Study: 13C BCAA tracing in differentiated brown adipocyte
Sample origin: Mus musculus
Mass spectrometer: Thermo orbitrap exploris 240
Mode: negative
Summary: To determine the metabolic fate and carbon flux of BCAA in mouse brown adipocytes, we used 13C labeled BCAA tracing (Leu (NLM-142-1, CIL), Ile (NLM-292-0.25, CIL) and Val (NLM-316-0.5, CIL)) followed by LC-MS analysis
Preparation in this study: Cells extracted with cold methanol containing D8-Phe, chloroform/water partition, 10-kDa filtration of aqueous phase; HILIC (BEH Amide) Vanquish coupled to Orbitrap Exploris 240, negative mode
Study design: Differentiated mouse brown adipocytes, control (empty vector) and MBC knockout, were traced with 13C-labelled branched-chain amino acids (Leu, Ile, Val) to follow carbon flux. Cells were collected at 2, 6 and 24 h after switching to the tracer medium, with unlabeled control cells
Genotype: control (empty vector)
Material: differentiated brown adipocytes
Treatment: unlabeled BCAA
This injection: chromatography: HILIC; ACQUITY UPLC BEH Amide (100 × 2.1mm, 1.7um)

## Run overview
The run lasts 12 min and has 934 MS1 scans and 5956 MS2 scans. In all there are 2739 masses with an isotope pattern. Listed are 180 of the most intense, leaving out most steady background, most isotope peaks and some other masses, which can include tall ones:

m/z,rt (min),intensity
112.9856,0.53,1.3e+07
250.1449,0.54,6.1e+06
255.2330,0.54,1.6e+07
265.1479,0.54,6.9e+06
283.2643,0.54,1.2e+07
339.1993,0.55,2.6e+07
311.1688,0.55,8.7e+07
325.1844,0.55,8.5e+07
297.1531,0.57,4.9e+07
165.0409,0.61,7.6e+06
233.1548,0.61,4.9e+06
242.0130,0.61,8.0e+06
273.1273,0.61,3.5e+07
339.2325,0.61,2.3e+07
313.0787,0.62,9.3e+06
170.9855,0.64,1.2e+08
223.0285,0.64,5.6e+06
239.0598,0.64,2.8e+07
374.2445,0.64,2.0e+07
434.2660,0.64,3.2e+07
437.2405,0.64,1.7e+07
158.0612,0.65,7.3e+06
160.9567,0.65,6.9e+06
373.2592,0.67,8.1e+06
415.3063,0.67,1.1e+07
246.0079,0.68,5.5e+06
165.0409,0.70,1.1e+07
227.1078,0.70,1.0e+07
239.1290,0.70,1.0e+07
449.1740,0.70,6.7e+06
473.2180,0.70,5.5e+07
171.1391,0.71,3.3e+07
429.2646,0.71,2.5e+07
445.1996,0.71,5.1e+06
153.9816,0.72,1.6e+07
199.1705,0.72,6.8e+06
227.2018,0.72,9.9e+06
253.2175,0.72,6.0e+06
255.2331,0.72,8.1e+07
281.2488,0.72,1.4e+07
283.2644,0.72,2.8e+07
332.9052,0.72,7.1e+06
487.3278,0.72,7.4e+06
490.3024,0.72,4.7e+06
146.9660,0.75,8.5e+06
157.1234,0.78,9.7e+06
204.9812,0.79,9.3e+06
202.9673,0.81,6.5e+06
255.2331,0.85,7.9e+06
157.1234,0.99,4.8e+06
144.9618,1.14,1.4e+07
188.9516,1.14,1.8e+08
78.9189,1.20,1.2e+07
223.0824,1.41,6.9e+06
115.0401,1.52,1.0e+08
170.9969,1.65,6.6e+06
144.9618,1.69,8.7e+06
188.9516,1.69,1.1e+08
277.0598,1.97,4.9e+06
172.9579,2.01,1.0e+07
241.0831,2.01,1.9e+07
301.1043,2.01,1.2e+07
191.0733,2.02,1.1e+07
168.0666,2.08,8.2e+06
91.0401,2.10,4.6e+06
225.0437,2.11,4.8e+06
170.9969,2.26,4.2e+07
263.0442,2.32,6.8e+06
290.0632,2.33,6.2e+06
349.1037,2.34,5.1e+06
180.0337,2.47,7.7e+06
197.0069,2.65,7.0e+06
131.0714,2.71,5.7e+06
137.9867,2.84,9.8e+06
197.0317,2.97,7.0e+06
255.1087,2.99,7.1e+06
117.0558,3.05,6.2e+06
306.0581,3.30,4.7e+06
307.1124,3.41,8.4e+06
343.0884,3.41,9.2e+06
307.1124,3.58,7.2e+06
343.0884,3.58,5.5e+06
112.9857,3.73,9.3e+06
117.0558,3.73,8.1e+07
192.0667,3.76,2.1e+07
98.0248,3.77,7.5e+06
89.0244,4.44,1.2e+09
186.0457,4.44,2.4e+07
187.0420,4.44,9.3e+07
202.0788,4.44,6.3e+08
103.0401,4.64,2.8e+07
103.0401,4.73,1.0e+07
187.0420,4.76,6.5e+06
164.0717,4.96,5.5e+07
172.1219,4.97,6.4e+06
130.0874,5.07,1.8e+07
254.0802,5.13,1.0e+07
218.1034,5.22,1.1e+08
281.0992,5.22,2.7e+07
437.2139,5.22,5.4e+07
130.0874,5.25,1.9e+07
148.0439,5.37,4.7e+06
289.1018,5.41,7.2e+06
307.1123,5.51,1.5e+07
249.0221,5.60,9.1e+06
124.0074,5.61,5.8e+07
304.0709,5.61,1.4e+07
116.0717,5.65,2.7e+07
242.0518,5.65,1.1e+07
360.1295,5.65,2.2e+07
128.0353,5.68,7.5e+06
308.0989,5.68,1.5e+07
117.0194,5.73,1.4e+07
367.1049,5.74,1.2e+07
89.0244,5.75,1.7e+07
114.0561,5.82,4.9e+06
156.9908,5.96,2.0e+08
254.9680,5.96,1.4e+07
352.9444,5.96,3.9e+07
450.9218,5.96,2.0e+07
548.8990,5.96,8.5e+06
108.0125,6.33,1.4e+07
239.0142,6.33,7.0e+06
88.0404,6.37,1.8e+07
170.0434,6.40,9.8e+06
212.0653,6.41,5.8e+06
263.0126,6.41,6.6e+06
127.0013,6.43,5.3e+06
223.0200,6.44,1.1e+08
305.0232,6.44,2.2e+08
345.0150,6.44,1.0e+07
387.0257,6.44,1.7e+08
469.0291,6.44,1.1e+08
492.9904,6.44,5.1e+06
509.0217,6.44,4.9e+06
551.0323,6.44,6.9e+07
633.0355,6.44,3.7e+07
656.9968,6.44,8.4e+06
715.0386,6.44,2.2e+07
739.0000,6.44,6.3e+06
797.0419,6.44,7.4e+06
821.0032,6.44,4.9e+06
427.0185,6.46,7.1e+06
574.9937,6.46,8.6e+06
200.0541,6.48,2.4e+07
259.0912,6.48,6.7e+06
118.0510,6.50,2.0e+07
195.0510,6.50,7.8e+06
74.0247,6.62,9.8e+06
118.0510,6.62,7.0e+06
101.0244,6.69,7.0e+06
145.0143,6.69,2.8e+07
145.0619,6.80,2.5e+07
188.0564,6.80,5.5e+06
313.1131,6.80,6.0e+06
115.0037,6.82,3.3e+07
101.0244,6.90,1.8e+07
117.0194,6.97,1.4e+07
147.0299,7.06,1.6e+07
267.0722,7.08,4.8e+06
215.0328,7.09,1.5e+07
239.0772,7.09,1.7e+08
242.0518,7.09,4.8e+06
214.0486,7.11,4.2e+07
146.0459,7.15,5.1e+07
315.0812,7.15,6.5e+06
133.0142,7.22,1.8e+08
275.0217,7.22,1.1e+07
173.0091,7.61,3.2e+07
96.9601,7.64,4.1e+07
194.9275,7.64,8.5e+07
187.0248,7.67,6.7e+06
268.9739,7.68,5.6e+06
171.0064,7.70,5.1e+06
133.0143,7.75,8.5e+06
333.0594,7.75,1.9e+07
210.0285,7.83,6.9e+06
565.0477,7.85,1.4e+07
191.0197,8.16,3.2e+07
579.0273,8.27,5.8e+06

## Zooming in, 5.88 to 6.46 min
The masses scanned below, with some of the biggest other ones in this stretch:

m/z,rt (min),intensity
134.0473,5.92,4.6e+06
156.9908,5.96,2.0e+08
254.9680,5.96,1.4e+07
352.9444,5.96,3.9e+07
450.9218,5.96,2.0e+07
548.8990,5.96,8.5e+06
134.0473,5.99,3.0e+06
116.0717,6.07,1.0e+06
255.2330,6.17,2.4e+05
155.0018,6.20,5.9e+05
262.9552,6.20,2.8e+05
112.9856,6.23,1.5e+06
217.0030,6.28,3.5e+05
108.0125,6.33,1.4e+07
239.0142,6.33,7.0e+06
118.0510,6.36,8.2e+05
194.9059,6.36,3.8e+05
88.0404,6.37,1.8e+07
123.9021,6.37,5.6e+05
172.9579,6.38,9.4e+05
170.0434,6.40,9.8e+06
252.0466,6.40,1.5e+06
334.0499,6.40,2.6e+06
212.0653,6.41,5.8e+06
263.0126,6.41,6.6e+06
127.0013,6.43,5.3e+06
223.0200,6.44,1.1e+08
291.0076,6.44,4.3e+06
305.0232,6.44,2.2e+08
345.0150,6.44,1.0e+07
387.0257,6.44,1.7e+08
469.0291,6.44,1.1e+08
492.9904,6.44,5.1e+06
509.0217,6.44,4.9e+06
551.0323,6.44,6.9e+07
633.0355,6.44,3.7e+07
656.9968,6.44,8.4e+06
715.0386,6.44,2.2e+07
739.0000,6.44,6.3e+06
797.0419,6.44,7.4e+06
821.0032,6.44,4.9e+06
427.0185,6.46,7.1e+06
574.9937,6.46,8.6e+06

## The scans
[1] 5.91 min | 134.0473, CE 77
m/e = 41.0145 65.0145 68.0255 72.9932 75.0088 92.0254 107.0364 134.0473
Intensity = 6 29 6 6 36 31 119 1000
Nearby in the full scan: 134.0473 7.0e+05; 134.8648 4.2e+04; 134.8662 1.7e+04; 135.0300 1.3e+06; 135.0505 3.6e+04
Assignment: Putatively Adenine (C5H5N5, [M-H]-): Nc1ncnc2nc[nH]c12.
Assigned peaks:
- 65.0145: C3HN2-
- 92.0254: C4H2N3-
- 107.0364: C4H3N4-
- 134.0473: C5H4N5- precursor

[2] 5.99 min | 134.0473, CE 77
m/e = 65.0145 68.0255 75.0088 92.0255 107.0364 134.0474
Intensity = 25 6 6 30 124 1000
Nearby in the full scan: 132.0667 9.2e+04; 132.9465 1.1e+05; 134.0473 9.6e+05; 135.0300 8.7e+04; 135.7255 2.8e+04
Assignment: [M-H]- of C5H5N5: Adenine, Nc1nc[nH]c2ncnc1-2.
Assigned peaks:
- 65.0145: C3HN2-
- 92.0255: C4H2N3-
- 107.0364: C4H3N4-
- 134.0474: C5H4N5- precursor
Chance of each structure for C5H5N5 [M-H]-:
- Adenine, Nc1nc[nH]c2ncnc1-2 95%
- none of these 5%

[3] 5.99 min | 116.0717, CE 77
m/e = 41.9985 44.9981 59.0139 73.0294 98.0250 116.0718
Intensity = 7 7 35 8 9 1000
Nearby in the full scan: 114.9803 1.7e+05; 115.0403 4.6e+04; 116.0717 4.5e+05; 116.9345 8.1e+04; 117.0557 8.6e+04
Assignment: C5H10NO2-; most likely C5H11NO2 as [M-H]-. No structure assigned.
Assigned peaks:
- 41.9985: CNO-
- 44.9981: CHO2-
- 59.0139: C2H3O2-
- 73.0294: C3H5O2-
- 116.0718: C5H10NO2- precursor
Chance of each structure for C5H11NO2 [M-H]-:
- N-hydroxy-N-propylacetamide, CCCN(O)C(C)=O 26%
- none of these 74%

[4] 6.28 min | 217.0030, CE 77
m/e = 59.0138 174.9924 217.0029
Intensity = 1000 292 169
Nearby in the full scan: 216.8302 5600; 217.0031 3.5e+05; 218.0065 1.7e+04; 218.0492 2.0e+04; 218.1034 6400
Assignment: Losses from the precursor: C2H2O to 174.9924. Low-mass fragments fit 59.0138 C2H3O2-. Formula candidates: C4H11O6P2-, score 0.28.

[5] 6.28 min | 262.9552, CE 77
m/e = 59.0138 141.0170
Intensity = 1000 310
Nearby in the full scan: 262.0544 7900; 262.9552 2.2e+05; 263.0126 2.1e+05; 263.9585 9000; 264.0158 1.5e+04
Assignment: Reads as salt cluster ion (C4H6O8ClNa2-).

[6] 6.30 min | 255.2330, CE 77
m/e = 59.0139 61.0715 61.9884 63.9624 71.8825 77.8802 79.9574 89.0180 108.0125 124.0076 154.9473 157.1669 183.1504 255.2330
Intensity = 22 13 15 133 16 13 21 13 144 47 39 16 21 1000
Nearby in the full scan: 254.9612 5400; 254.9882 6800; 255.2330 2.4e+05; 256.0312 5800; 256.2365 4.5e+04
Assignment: Best ion formula, uncertain: C16H31O2-.

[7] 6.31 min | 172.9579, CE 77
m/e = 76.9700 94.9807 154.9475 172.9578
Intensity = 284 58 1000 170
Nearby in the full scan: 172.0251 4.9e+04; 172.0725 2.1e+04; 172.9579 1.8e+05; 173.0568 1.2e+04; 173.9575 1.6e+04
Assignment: Likely inorganic or metal-containing ion.

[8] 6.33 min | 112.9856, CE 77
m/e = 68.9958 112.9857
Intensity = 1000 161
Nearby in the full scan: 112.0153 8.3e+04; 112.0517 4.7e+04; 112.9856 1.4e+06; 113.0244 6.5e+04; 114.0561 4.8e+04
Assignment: [M-H]- of C2HF3O2, probably Trifluoroacetic acid, O=C(O)C(F)(F)F. Likely class: Carboxylic acids and derivatives.
Assigned peaks:
- 68.9958: CF3-
- 112.9857: C2F3O2- precursor
Chance of each structure for C2HF3O2 [M-H]-:
- Trifluoroacetic acid, O=C(O)C(F)(F)F 82%
- none of these 18%

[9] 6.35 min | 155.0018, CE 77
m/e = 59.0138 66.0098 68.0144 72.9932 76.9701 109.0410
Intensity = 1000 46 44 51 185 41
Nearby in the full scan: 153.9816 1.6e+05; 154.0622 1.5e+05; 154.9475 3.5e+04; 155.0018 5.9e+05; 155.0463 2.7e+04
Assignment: Low-mass fragments fit 59.0138 C2H3O2-. Formula candidates: C3H7O5S-, score 0.49.

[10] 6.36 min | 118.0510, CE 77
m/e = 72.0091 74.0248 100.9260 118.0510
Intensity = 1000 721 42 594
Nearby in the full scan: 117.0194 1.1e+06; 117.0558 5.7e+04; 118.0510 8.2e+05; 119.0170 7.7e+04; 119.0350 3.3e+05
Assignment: [M-H]- of C4H9NO3, probably threonine, CC(O)C(N)C(=O)O.
Assigned peaks:
- 72.0091: C2H2NO2-
- 74.0248: C2H4NO2- glycinate
- 118.0510: C4H8NO3- precursor
Chance of each structure for C4H9NO3 [M-H]-:
- threonine, CC(O)C(N)C(=O)O 85%
- 2,3-dihydroxybutanamide, CC(O)C(O)C(N)=O 6%
- none of these 9%

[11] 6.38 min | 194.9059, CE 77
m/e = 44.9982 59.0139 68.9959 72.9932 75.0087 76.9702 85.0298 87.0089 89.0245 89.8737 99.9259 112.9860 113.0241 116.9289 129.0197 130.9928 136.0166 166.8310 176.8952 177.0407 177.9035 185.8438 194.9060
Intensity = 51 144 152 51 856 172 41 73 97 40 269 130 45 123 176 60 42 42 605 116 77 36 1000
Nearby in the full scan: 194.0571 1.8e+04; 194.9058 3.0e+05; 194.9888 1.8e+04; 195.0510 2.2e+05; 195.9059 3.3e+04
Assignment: Likely inorganic or metal-containing ion. This scan alone may not settle the call.

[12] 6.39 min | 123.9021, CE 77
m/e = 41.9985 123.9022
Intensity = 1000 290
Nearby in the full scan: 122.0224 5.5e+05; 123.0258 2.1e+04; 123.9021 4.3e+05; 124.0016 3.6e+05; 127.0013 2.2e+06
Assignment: Likely inorganic or metal-containing ion. This scan alone may not settle the call.

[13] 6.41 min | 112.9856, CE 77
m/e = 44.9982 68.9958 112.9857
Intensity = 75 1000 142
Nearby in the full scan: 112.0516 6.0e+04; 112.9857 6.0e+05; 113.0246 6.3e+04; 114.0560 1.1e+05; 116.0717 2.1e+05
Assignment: [M-H]- of C2HF3O2, probably Trifluoroacetic acid, O=C(O)C(F)(F)F. This scan alone may not settle the call.
Assigned peaks:
- 68.9958: CF3-
- 112.9857: C2F3O2- precursor
Chance of each structure for C2HF3O2 [M-H]-:
- Trifluoroacetic acid, O=C(O)C(F)(F)F 78%
- none of these 22%

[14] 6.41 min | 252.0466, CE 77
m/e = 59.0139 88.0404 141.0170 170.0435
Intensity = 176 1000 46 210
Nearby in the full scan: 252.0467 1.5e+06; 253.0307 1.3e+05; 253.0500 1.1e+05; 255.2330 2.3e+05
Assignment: Low-mass fragments fit 59.0139 C2H3O2-.

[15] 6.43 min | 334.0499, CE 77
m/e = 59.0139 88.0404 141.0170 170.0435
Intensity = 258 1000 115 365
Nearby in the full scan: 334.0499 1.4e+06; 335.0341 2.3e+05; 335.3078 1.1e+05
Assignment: Low-mass fragments fit 88.0404 C3H6NO2-, 59.0139 C2H3O2-.

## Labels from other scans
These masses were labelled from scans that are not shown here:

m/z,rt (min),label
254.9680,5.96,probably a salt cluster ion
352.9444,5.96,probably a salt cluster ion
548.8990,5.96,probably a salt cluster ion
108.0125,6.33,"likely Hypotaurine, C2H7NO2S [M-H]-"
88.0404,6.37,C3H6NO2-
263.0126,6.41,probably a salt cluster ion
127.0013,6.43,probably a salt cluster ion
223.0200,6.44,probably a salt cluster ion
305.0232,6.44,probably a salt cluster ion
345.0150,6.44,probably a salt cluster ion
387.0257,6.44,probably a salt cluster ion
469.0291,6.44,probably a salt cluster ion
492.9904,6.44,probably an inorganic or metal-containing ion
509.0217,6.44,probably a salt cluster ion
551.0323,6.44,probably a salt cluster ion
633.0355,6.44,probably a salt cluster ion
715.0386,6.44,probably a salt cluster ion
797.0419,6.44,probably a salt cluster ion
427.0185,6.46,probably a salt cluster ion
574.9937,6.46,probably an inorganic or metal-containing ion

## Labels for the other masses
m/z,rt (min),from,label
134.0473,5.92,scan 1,"putatively Adenine, C5H5N5 [M-H]-"
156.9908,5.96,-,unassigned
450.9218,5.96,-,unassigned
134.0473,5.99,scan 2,"Adenine, C5H5N5 [M-H]-"
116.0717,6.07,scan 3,probably C5H11NO2 [M-H]-
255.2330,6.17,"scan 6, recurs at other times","tentatively C16H31O2- (perhaps background, or a peak's tail)"
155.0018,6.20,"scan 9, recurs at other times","unassigned (perhaps background, or a peak's tail)"
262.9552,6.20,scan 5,probably a salt cluster ion
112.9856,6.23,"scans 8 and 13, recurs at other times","likely Trifluoroacetic acid, C2HF3O2 [M-H]-, usually a lab contaminant (perhaps background, or a peak's tail)"
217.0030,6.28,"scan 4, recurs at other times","unassigned (perhaps background, or a peak's tail)"
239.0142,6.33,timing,probably [2M+Na-2H]- of the molecule that gives 108.0125 (likely Hypotaurine)
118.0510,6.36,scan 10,"likely threonine, C4H9NO3 [M-H]-"
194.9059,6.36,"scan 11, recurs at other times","probably an inorganic or metal-containing ion (perhaps background, or a peak's tail)"
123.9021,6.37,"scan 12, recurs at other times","probably an inorganic or metal-containing ion (perhaps background, or a peak's tail)"
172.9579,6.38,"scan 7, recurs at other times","probably an inorganic or metal-containing ion (perhaps background, or a peak's tail)"
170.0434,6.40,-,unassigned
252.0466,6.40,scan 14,unassigned
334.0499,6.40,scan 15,unassigned
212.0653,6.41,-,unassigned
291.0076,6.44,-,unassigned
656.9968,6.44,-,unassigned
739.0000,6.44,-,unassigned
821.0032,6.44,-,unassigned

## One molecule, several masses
- At 6.33 min, 2 masses probably come from one molecule, likely Hypotaurine (C2H7NO2S): 108.0125 [M-H]- and 239.0142 [2M+Na-2H]-.